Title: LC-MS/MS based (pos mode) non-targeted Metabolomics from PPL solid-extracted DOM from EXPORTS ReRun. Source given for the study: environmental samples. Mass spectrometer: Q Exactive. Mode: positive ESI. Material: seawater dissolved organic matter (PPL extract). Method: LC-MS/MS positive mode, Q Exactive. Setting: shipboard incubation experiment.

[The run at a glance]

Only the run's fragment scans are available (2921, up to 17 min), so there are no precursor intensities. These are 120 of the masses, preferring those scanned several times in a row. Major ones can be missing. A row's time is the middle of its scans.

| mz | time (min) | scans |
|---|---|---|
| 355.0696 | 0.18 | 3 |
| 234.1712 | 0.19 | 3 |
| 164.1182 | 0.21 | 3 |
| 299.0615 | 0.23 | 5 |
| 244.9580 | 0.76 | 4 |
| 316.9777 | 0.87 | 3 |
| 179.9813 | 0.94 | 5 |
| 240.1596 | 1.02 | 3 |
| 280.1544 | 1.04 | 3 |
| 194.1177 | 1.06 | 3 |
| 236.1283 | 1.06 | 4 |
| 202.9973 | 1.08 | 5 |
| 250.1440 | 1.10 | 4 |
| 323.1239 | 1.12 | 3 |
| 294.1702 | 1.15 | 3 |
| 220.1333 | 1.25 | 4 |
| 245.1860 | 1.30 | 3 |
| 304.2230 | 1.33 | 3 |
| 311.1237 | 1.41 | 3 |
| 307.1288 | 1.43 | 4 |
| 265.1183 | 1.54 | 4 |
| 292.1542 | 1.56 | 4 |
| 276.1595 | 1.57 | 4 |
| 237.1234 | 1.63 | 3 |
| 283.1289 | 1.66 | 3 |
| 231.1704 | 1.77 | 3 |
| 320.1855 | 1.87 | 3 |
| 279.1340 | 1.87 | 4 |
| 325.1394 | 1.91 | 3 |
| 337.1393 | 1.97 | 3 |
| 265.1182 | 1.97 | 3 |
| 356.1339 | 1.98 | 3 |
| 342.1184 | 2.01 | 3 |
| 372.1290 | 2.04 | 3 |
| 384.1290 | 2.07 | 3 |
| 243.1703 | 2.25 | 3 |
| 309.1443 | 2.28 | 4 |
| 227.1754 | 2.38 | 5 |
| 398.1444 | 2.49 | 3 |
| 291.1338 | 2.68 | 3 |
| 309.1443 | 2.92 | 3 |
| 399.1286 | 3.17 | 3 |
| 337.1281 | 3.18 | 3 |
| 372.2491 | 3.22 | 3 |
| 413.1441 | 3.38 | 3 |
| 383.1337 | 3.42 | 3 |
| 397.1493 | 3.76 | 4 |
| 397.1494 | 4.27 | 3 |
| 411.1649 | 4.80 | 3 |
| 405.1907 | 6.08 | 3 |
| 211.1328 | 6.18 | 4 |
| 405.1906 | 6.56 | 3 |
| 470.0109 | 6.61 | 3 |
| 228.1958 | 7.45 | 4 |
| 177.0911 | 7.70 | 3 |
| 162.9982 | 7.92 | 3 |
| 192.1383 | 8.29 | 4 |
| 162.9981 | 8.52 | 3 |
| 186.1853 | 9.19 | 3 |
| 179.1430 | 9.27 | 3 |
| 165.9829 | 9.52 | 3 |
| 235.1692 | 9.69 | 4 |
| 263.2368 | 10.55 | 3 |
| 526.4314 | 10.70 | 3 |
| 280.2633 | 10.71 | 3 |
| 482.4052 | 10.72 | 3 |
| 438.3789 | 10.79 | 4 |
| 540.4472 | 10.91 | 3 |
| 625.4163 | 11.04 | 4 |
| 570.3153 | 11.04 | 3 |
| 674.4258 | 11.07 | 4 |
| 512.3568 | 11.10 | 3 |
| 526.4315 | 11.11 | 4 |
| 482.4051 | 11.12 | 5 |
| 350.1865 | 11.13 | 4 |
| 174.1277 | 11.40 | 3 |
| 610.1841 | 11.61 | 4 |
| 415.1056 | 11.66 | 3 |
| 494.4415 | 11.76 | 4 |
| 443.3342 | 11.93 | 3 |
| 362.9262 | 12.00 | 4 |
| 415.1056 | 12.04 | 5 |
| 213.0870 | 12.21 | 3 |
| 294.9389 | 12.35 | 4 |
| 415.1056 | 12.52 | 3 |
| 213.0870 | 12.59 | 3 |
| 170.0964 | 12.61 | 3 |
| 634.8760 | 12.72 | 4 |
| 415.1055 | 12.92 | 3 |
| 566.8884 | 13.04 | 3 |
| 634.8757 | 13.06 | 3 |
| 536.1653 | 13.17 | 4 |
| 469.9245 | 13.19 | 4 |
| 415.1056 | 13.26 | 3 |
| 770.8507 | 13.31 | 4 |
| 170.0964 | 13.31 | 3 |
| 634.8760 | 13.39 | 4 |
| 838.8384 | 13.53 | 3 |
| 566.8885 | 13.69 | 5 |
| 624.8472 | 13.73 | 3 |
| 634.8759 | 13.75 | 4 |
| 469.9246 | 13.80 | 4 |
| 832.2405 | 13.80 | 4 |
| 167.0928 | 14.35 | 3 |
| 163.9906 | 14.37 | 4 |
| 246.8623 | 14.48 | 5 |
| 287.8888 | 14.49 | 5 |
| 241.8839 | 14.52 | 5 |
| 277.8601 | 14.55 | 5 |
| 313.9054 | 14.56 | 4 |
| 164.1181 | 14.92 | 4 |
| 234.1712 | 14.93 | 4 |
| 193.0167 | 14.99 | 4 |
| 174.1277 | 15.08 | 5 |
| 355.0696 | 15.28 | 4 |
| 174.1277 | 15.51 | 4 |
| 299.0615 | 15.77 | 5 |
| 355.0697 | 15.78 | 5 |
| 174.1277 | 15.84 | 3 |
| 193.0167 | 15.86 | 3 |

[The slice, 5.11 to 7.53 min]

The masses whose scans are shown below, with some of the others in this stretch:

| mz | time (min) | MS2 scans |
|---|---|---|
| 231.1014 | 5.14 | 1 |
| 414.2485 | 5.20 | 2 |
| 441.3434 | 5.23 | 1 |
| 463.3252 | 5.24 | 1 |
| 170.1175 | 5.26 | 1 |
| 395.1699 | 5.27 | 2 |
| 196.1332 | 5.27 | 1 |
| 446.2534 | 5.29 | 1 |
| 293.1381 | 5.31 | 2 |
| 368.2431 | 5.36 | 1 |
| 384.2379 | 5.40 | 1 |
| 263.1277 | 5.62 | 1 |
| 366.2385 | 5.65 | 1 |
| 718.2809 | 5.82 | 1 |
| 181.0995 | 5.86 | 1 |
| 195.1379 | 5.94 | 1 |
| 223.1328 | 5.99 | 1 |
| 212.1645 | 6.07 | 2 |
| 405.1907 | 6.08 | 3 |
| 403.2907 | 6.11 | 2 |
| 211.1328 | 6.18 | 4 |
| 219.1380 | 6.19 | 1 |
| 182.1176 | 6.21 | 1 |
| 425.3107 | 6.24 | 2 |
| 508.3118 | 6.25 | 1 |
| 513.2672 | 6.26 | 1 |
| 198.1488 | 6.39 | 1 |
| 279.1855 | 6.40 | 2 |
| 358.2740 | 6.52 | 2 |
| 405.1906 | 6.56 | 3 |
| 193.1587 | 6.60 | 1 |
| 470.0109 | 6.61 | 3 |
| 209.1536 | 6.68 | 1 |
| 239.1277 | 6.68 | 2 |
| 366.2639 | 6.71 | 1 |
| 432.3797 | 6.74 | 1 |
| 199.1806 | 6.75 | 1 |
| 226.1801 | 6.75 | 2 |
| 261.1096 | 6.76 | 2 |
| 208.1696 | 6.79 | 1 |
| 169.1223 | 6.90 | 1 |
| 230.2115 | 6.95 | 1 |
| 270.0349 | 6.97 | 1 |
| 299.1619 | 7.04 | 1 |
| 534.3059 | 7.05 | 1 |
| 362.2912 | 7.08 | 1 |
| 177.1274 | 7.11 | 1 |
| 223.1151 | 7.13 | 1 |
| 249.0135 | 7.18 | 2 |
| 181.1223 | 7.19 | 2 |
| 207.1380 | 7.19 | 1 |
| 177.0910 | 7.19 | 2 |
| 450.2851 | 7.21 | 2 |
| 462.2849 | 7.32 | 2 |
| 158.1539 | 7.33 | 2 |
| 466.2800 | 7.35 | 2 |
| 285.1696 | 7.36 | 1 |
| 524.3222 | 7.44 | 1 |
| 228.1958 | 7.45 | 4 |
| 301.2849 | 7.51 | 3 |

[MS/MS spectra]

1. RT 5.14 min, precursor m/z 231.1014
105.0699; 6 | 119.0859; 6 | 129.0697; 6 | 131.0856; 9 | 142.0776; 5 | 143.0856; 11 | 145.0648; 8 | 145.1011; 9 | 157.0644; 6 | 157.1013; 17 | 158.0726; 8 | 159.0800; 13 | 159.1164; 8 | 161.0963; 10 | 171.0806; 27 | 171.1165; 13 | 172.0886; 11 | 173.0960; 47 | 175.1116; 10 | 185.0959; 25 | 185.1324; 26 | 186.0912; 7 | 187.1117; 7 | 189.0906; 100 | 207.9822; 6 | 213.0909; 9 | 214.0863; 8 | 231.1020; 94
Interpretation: Ion formula C14H15O3+; adduct and structure open.
Peak formulas, by exact mass:
105.0699 = C8H9+
119.0859 = C9H11+
129.0697 = C10H9+
131.0856 = C10H11+
143.0856 = C11H11+ (loss of C3H4O3)
145.0648 = C10H9O+ (loss of C4H6O2)
145.1011 = C11H13+ (loss of C3H2O3)
157.0644 = C11H9O+ (loss of C3H6O2)
157.1013 = C12H13+ (loss of C2H2O3)
159.0800 = C11H11O+ (loss of C3H4O2)
159.1164 = C12H15+ (loss of C2O3)
161.0963 = C11H13O+ (loss of C3H2O2)
171.0806 = C12H11O+ (loss of C2H4O2)
172.0886 = C12H12O+•
173.0960 = C12H13O+ (loss of C2H2O2)
175.1116 = C12H15O+ (loss of C2O2)
185.0959 = C13H13O+ (loss of CH2O2)
187.1117 = C13H15O+ (loss of CO2)
189.0906 = C12H13O2+ (loss of C2H2O)
213.0909 = C14H13O2+ (loss of H2O)
231.1020 = C14H15O3+ precursor

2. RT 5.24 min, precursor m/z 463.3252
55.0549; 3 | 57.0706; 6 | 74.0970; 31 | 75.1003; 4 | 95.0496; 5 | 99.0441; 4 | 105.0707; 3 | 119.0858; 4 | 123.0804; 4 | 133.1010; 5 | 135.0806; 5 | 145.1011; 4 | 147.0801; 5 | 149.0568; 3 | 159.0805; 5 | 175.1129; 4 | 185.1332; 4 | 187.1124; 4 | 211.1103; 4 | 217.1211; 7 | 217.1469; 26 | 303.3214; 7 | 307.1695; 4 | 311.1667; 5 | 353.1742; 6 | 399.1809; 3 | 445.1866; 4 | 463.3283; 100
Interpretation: Likely formula C23H44N4O4 ([M+Na]+, ion C23H44N4NaO4+). This ion alone may not settle the call.
Peak formulas, by exact mass:
55.0549 = C4H7+
57.0706 = C4H9+
74.0970 = C4H12N+
95.0496 = C6H7O+
99.0441 = C5H7O2+
105.0707 = C8H9+
119.0858 = C9H11+
123.0804 = C8H11O+
133.1010 = C10H13+
135.0806 = C9H11O+
145.1011 = C11H13+
147.0801 = C10H11O+
159.0805 = C11H11O+
175.1129 = C12H15O+
185.1332 = C14H17+
187.1124 = C13H15O+
217.1211 = C12H18NaO2+
217.1469 = C14H19NO+•
463.3283 = C23H44N4NaO4+ precursor

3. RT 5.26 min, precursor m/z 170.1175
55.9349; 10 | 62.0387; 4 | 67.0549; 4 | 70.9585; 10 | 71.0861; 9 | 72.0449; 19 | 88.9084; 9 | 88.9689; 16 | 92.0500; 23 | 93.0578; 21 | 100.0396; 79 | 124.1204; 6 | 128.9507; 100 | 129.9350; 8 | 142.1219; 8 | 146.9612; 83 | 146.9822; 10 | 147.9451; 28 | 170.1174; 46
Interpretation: Ion formula C9H16NO2+; adduct and structure open. May be an in-source fragment.

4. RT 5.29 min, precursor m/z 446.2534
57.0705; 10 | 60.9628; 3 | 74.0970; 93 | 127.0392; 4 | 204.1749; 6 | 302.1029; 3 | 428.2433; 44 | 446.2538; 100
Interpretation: Formula only (level 4): C25H35NO6, [M+H]+.
Peak formulas, by exact mass:
57.0705 = C4H9+
74.0970 = C4H12N+
204.1749 = C14H22N+
428.2433 = C25H34NO5+ (loss of H2O)
446.2538 = C25H36NO6+ precursor

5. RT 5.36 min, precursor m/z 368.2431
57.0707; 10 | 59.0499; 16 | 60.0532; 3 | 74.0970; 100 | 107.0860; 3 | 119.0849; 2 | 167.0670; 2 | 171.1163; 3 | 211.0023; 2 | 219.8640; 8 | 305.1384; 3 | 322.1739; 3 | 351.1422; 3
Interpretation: Ion formula C20H34NO5+; adduct and structure open.
Peak formulas, by exact mass:
57.0707 = C4H9+
59.0499 = C3H7O+
74.0970 = C4H12N+

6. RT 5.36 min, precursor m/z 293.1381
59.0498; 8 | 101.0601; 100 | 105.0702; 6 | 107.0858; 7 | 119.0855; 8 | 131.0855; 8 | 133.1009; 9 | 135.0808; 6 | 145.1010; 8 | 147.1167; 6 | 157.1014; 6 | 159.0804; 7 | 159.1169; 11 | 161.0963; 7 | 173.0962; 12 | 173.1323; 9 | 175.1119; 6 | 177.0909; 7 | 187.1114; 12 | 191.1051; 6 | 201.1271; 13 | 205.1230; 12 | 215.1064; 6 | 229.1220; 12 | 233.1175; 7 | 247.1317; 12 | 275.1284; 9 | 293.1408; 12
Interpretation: Ion formula C16H21O5+; adduct and structure open.
Peak formulas, by exact mass:
59.0498 = C3H7O+
101.0601 = C5H9O2+
105.0702 = C8H9+
107.0858 = C8H11+
119.0855 = C9H11+
131.0855 = C10H11+
133.1009 = C10H13+
135.0808 = C9H11O+
145.1010 = C11H13+
147.1167 = C11H15+
157.1014 = C12H13+
159.0804 = C11H11O+
159.1169 = C12H15+
161.0963 = C11H13O+
173.0962 = C12H13O+
173.1323 = C13H17+
175.1119 = C12H15O+
177.0909 = C11H13O2+
187.1114 = C13H15O+
201.1271 = C14H17O+ (loss of C2H4O4)
205.1230 = C13H17O2+ (loss of C3H4O3)
215.1064 = C14H15O2+ (loss of C2H6O3)
229.1220 = C15H17O2+ (loss of CH2O2 + H2O)
233.1175 = C14H17O3+ (loss of C2H4O2)
275.1284 = C16H19O4+ (loss of H2O)
293.1408 = C16H21O5+ precursor

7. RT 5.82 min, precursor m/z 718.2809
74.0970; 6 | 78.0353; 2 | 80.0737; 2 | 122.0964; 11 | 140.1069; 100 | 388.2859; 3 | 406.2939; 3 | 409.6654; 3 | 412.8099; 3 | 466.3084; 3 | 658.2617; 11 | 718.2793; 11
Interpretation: Neutral losses: C2H4O2 to 658.2617. By mass alone: 140.1069 C8H14NO+, 122.0964 C8H12N+, 74.0970 C4H12N+. No confident formula. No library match.

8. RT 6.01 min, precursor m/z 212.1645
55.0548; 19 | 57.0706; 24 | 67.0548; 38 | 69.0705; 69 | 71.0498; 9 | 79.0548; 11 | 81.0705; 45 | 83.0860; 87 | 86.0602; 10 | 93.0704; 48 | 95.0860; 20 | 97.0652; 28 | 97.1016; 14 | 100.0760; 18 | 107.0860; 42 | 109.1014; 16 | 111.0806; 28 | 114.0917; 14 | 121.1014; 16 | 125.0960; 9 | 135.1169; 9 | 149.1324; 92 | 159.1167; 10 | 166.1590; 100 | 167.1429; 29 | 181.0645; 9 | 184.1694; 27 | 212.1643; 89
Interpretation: Level 3: related to the [M+H-H2O]+ ion of Dodecanedioic acid, O=C(O)CCCCCCCCCCC(=O)O, with +HN -O (-0.9840 Da). That gives C12H22NO2+. Most simply O replaced by NH (such as acid to amide), position undetermined. The formula is firmer than the structure.
Peak formulas, by exact mass:
55.0548 = C4H7+
57.0706 = C4H9+
67.0548 = C5H7+
69.0705 = C5H9+
71.0498 = C4H7O+
79.0548 = C6H7+
81.0705 = C6H9+
83.0860 = C6H11+
93.0704 = C7H9+
95.0860 = C7H11+
97.0652 = C6H9O+
97.1016 = C7H13+
107.0860 = C8H11+
109.1014 = C8H13+
111.0806 = C7H11O+
114.0917 = C6H12NO+ (loss of C6H10O)
121.1014 = C9H13+ (loss of C3H9NO2)
125.0960 = C8H13O+ (loss of C4H9NO)
135.1169 = C10H15+ (loss of C2H7NO2)
149.1324 = C11H17+ (loss of CH5NO2)
159.1167 = C12H15+ (loss of 2 H2O + NH3)
166.1590 = C11H20N+ (loss of CH2O2)
167.1429 = C11H19O+ (loss of CH3NO)
212.1643 = C12H22NO2+ precursor

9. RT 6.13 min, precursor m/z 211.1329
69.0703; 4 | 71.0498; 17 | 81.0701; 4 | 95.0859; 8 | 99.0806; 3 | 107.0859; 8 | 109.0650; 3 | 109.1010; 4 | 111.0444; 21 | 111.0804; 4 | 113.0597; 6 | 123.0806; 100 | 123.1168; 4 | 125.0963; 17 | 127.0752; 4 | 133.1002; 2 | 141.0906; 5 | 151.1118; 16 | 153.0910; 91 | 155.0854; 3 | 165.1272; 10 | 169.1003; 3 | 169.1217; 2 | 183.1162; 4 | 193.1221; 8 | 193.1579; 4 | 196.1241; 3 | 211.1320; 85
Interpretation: Ion formula C12H19O3+; adduct and structure open.
Peak formulas, by exact mass:
71.0498 = C4H7O+
81.0701 = C6H9+
95.0859 = C7H11+
107.0859 = C8H11+
109.1010 = C8H13+
111.0444 = C6H7O2+
113.0597 = C6H9O2+ (loss of C6H10O)
123.0806 = C8H11O+ (loss of C4H8O2)
125.0963 = C8H13O+ (loss of C4H6O2)
141.0906 = C8H13O2+ (loss of C4H6O)
151.1118 = C10H15O+ (loss of C2H4O2)
153.0910 = C9H13O2+ (loss of C3H6O)
165.1272 = C11H17O+ (loss of CH2O2)
193.1221 = C12H17O2+ (loss of H2O)
211.1320 = C12H19O3+ precursor

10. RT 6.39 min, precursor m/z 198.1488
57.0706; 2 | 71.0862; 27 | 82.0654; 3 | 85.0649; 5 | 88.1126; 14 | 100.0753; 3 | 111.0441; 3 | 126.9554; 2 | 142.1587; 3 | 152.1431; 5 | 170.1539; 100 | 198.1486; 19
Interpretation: Ion formula C11H20NO2+; adduct and structure open. May be an in-source fragment.
Peak formulas, by exact mass:
71.0862 = C5H11+
85.0649 = C5H9O+
88.1126 = C5H14N+
152.1431 = C10H18N+ (loss of CH2O2)
170.1539 = C10H20NO+ (loss of CO)
198.1486 = C11H20NO2+ precursor

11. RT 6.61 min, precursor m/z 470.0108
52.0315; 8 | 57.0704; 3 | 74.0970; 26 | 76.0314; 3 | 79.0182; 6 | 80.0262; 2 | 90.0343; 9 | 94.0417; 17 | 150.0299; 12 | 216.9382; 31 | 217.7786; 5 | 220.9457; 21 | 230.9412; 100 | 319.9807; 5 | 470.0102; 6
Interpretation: Iodonitrotetrazolium, C19H13IN5O2, [M]+, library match (level 2). SMILES O=[N+]([O-])c1ccc(-[n+]2nc(-c3ccccc3)nn2-c2ccc(I)cc2)cc1. Belongs to Organoheterocyclic compounds / Azoles.

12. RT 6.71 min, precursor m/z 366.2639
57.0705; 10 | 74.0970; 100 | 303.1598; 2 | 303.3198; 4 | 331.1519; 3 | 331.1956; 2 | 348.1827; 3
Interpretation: Ion formula C21H36NO4+; adduct and structure open.
Peak formulas, by exact mass:
57.0705 = C4H9+
74.0970 = C4H12N+

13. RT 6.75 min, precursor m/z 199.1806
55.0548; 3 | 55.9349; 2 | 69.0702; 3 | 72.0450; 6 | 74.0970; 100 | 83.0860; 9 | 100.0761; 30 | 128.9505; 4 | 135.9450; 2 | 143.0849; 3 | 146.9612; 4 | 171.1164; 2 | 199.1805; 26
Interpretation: Likely formula C11H22N2O ([M+H]+, ion C11H23N2O+). Likely class: Organic carbonic acids and derivatives.
Peak formulas, by exact mass:
72.0450 = C3H6NO+
74.0970 = C4H12N+
83.0860 = C6H11+
100.0761 = C5H10NO+ (loss of C6H13N)
199.1805 = C11H23N2O+ precursor
Chance of each structure for C11H22N2O [M+H]+:
3-cyclohexyl-1,1-diethylurea, CCN(CC)C(=O)NC1CCCCC1: 20%
none of these: 80%

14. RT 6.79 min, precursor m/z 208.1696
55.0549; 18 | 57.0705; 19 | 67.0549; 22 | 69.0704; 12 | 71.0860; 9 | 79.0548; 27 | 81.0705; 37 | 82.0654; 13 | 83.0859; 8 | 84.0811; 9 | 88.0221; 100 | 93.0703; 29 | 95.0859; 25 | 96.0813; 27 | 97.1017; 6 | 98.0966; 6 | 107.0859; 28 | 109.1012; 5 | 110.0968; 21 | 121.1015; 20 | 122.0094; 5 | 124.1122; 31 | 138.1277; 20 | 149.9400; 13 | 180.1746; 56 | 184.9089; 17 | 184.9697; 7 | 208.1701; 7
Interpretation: Ion formula C13H22NO+; adduct and structure open.
Peak formulas, by exact mass:
55.0549 = C4H7+
57.0705 = C4H9+
67.0549 = C5H7+
69.0704 = C5H9+
71.0860 = C5H11+
79.0548 = C6H7+
81.0705 = C6H9+
82.0654 = C5H8N+
83.0859 = C6H11+
84.0811 = C5H10N+
93.0703 = C7H9+
95.0859 = C7H11+
96.0813 = C6H10N+
97.1017 = C7H13+
98.0966 = C6H12N+
107.0859 = C8H11+
109.1012 = C8H13+ (loss of C5H9NO)
110.0968 = C7H12N+ (loss of C6H10O)
121.1015 = C9H13+ (loss of C4H9NO)
124.1122 = C8H14N+ (loss of C5H8O)
138.1277 = C9H16N+ (loss of C4H6O)
180.1746 = C12H22N+ (loss of CO)
208.1701 = C13H22NO+ precursor

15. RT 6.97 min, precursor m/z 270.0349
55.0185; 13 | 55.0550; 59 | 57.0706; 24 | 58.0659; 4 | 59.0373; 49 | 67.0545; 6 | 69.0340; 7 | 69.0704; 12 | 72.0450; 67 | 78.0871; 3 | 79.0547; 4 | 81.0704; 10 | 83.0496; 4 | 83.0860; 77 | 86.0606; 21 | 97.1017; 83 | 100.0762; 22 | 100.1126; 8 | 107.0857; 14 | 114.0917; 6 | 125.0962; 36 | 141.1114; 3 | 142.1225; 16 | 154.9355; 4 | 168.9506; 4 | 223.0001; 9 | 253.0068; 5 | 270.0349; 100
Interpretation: Formula only (level 4): C12H12ClNO2S, [M+H]+.
Peak formulas, by exact mass:
55.0185 = C3H3O+
55.0550 = C4H7+
57.0706 = C4H9+
58.0659 = C3H8N+
67.0545 = C5H7+
69.0340 = C4H5O+
69.0704 = C5H9+
72.0450 = C3H6NO+
79.0547 = C6H7+
81.0704 = C6H9+
83.0496 = C5H7O+
83.0860 = C6H11+
86.0606 = C4H8NO+
100.0762 = C5H10NO+
107.0857 = C8H11+
270.0349 = C12H13ClNO2S+ precursor

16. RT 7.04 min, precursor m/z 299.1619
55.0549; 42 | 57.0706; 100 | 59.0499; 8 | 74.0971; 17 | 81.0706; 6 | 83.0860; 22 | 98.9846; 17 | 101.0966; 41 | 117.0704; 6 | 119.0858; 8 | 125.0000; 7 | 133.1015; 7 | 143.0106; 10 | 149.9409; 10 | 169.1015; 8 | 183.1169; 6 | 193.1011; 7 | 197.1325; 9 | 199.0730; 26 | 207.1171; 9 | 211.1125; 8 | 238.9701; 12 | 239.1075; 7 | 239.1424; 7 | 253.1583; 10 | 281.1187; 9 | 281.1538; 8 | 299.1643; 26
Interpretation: Tentatively Bis(2-butoxyethyl) hydrogen phosphate, CCCCOCCOP(=O)(O)OCCOCCCC (C12H27O6P, [M+H]+). Likely class: Organic phosphoric acids and derivatives.
Peak formulas, by exact mass:
55.0549 = C4H7+
57.0706 = C4H9+
59.0499 = C3H7O+
81.0706 = C6H9+
83.0860 = C6H11+
98.9846 = H4O4P+
101.0966 = C6H13O+
117.0704 = C9H9+
119.0858 = C9H11+
125.0000 = C2H6O4P+
133.1015 = C10H13+
143.0106 = C2H8O5P+
199.0730 = C6H16O5P+
299.1643 = C12H28O6P+ precursor
Chance of each structure for C12H27O6P [M+H]+:
Bis(2-butoxyethyl) hydrogen phosphate, CCCCOCCOP(=O)(O)OCCOCCCC: 58%
bis[2-(2-methylpropoxy)ethyl] hydrogen phosphate, CC(C)COCCOP(=O)(O)OCCOCC(C)C: 4%
none of these: 38%

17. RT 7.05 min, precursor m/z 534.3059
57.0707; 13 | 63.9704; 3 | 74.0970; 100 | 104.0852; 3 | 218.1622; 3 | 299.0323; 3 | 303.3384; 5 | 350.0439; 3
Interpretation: By mass alone: 74.0970 C4H12N+. Formula candidates: C29H44NO8+, score 0.38. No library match.

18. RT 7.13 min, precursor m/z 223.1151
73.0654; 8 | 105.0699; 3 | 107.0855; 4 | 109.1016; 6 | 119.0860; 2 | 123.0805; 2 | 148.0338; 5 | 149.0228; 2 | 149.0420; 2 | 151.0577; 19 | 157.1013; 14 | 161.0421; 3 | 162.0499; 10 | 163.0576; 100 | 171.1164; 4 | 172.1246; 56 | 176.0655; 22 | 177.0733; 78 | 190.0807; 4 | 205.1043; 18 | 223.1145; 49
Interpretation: Ion formula C13H19OS+; adduct and structure open. Likely class: Thiophenols.
Peak formulas, by exact mass:
73.0654 = C4H9O+
109.1016 = C8H13+
151.0577 = C9H11S+ (loss of C4H8O)
157.1013 = C12H13+
162.0499 = C10H10S+•
163.0576 = C10H11S+ (loss of C3H8O)
172.1246 = C13H16+•
176.0655 = C11H12S+•
177.0733 = C11H13S+ (loss of C2H6O)
205.1043 = C13H17S+ (loss of H2O)
223.1145 = C13H19OS+ precursor

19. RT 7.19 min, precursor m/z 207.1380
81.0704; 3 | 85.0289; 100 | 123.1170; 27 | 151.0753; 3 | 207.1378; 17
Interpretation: Ion formula C13H19O2+; adduct and structure open.
Peak formulas, by exact mass:
85.0289 = C4H5O2+
123.1170 = C9H15+ (loss of C4H4O2)
207.1378 = C13H19O2+ precursor
Chance of each structure:
CC(O)=CC(=O)C1=C(C)C=CCC1(C)C as [M+H]+ (in silico): 7%
CC(=O)CC(=O)C1=C(C)CC(O)CC1(C)C as [M+H-H2O]+: 3%
none of these: 90%

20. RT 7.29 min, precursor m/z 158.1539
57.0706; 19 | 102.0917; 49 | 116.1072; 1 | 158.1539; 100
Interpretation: Likely formula C9H19NO ([M+H]+, ion C9H20NO+).
Peak formulas, by exact mass:
57.0706 = C4H9+
102.0917 = C5H12NO+ (loss of C4H8)
158.1539 = C9H20NO+ precursor

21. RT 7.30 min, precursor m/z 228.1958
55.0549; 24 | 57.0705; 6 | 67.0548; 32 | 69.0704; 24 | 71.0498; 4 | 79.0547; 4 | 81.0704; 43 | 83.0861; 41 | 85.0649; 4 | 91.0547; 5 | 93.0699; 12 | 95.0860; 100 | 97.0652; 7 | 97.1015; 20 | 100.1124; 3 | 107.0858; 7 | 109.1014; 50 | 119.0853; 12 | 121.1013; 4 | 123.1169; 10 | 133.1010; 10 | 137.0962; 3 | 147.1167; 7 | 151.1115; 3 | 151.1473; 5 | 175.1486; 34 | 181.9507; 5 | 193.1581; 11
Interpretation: Ion formula C13H26NO2+; adduct and structure open.
Peak formulas, by exact mass:
55.0549 = C4H7+
57.0705 = C4H9+
67.0548 = C5H7+
69.0704 = C5H9+
71.0498 = C4H7O+
79.0547 = C6H7+
81.0704 = C6H9+
83.0861 = C6H11+
91.0547 = C7H7+
93.0699 = C7H9+
95.0860 = C7H11+
97.0652 = C6H9O+
97.1015 = C7H13+
107.0858 = C8H11+
109.1014 = C8H13+
119.0853 = C9H11+
123.1169 = C9H15+
133.1010 = C10H13+
147.1167 = C11H15+
175.1486 = C13H19+ (loss of 2 H2O + NH3)

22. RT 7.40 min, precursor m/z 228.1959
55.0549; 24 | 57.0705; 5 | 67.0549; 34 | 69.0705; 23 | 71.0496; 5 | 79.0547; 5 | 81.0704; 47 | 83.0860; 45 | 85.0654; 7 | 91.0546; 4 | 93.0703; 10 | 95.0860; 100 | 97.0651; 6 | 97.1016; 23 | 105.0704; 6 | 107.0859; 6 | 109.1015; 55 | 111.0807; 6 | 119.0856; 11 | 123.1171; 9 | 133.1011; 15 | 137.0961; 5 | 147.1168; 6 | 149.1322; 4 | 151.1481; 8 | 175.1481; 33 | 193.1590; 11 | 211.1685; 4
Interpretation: Ion formula C13H26NO2+; adduct and structure open. Likely class: Fatty Acyls.
Peak formulas, by exact mass:
55.0549 = C4H7+
57.0705 = C4H9+
67.0549 = C5H7+
69.0705 = C5H9+
71.0496 = C4H7O+
79.0547 = C6H7+
81.0704 = C6H9+
83.0860 = C6H11+
85.0654 = C5H9O+
91.0546 = C7H7+
93.0703 = C7H9+
95.0860 = C7H11+
97.0651 = C6H9O+
97.1016 = C7H13+
105.0704 = C8H9+
107.0859 = C8H11+
109.1015 = C8H13+
111.0807 = C7H11O+
119.0856 = C9H11+
123.1171 = C9H15+
133.1011 = C10H13+
147.1168 = C11H15+
149.1322 = C11H17+
151.1481 = C11H19+ (loss of C2H7NO2)
175.1481 = C13H19+ (loss of 2 H2O + NH3)
193.1590 = C13H21O+ (loss of H2O + NH3)

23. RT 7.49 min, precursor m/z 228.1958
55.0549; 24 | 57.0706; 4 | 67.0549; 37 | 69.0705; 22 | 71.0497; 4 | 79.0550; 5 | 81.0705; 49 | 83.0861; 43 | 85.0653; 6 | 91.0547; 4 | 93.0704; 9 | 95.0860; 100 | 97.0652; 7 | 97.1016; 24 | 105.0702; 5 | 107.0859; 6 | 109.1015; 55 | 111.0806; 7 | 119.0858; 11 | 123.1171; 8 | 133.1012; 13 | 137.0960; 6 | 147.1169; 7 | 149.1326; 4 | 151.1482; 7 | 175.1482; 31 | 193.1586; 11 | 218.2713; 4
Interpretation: Ion formula C13H26NO2+; adduct and structure open. Likely class: Fatty Acyls.
Peak formulas, by exact mass:
55.0549 = C4H7+
57.0706 = C4H9+
67.0549 = C5H7+
69.0705 = C5H9+
71.0497 = C4H7O+
79.0550 = C6H7+
81.0705 = C6H9+
83.0861 = C6H11+
85.0653 = C5H9O+
93.0704 = C7H9+
95.0860 = C7H11+
97.0652 = C6H9O+
97.1016 = C7H13+
105.0702 = C8H9+
107.0859 = C8H11+
109.1015 = C8H13+
111.0806 = C7H11O+
119.0858 = C9H11+
123.1171 = C9H15+
133.1012 = C10H13+
147.1169 = C11H15+
149.1326 = C11H17+
151.1482 = C11H19+ (loss of C2H7NO2)
175.1482 = C13H19+ (loss of 2 H2O + NH3)
193.1586 = C13H21O+ (loss of H2O + NH3)

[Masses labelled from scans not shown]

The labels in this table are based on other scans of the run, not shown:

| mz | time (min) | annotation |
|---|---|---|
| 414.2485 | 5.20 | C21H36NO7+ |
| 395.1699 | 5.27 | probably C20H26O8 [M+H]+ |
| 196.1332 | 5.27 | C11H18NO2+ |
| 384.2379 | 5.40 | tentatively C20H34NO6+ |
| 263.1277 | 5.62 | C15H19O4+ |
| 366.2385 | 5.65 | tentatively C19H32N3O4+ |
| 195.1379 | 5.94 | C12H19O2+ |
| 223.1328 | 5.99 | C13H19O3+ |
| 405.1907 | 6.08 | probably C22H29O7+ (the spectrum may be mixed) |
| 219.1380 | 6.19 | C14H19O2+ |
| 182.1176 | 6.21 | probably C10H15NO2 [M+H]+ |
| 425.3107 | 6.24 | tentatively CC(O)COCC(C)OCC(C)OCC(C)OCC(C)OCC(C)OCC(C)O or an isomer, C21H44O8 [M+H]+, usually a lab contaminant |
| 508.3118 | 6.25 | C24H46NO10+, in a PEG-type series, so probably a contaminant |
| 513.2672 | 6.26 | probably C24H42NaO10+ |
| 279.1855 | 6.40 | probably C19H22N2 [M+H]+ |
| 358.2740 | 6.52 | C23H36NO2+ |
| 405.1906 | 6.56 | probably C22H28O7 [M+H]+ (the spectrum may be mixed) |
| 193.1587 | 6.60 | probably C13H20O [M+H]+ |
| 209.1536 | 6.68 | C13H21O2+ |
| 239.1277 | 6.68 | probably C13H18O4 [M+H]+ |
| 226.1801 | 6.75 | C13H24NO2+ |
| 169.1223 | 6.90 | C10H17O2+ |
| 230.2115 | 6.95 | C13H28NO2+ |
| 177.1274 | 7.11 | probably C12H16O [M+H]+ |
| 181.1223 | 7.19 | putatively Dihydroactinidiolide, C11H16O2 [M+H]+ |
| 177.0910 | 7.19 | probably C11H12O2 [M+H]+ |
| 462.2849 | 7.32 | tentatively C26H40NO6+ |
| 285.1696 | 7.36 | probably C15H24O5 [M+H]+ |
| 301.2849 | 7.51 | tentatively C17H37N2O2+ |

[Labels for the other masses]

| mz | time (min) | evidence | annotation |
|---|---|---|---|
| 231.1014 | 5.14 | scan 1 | C14H15O3+ |
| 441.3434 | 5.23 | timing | probably [M+H]+ of the molecule that gives 463.3252 (C23H44N4O4) |
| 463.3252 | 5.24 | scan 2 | probably C23H44N4O4 [M+Na]+ |
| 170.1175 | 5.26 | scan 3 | probably C9H16NO2+ |
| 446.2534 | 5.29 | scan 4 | probably C25H35NO6 [M+H]+ |
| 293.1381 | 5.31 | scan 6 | C16H21O5+ |
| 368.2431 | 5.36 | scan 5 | C20H34NO5+ |
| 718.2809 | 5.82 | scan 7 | not assigned |
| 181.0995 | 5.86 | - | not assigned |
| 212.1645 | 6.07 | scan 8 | C12H22NO2+ |
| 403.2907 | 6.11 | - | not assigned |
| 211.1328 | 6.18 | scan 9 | C12H19O3+ |
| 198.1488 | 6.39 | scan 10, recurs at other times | C11H20NO2+ (perhaps background, or a peak's tail) |
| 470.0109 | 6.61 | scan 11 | putatively Iodonitrotetrazolium, C19H13IN5O2 [M]+ |
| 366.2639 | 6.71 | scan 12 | C21H36NO4+ |
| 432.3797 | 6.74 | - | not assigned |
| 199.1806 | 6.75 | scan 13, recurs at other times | probably C11H22N2O [M+H]+ (perhaps background, or a peak's tail) |
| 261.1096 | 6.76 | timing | probably [M+Na]+ of the molecule that gives 239.1277 (C13H18O4) |
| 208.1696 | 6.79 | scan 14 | C13H22NO+ |
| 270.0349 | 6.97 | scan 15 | probably C12H12ClNO2S [M+H]+ |
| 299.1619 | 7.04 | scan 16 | tentatively Bis(2-butoxyethyl) hydrogen phosphate, C12H27O6P [M+H]+, usually a lab contaminant |
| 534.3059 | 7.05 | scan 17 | not assigned |
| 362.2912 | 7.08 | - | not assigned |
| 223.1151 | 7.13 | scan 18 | C13H19OS+ |
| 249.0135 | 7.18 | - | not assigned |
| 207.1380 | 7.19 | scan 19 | C13H19O2+ |
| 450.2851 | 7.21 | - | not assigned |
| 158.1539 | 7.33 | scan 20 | probably C9H19NO [M+H]+ |
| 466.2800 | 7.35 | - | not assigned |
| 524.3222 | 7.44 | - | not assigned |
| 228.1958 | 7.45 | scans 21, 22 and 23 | C13H26NO2+ |

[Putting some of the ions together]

- At 5.24 min, 2 masses probably come from one molecule, C23H44N4O4: 463.3252 [M+Na]+ and 441.3434 [M+H]+.
- At 6.68 min, 2 masses probably come from one molecule, C13H18O4: 239.1277 [M+H]+ and 261.1096 [M+Na]+.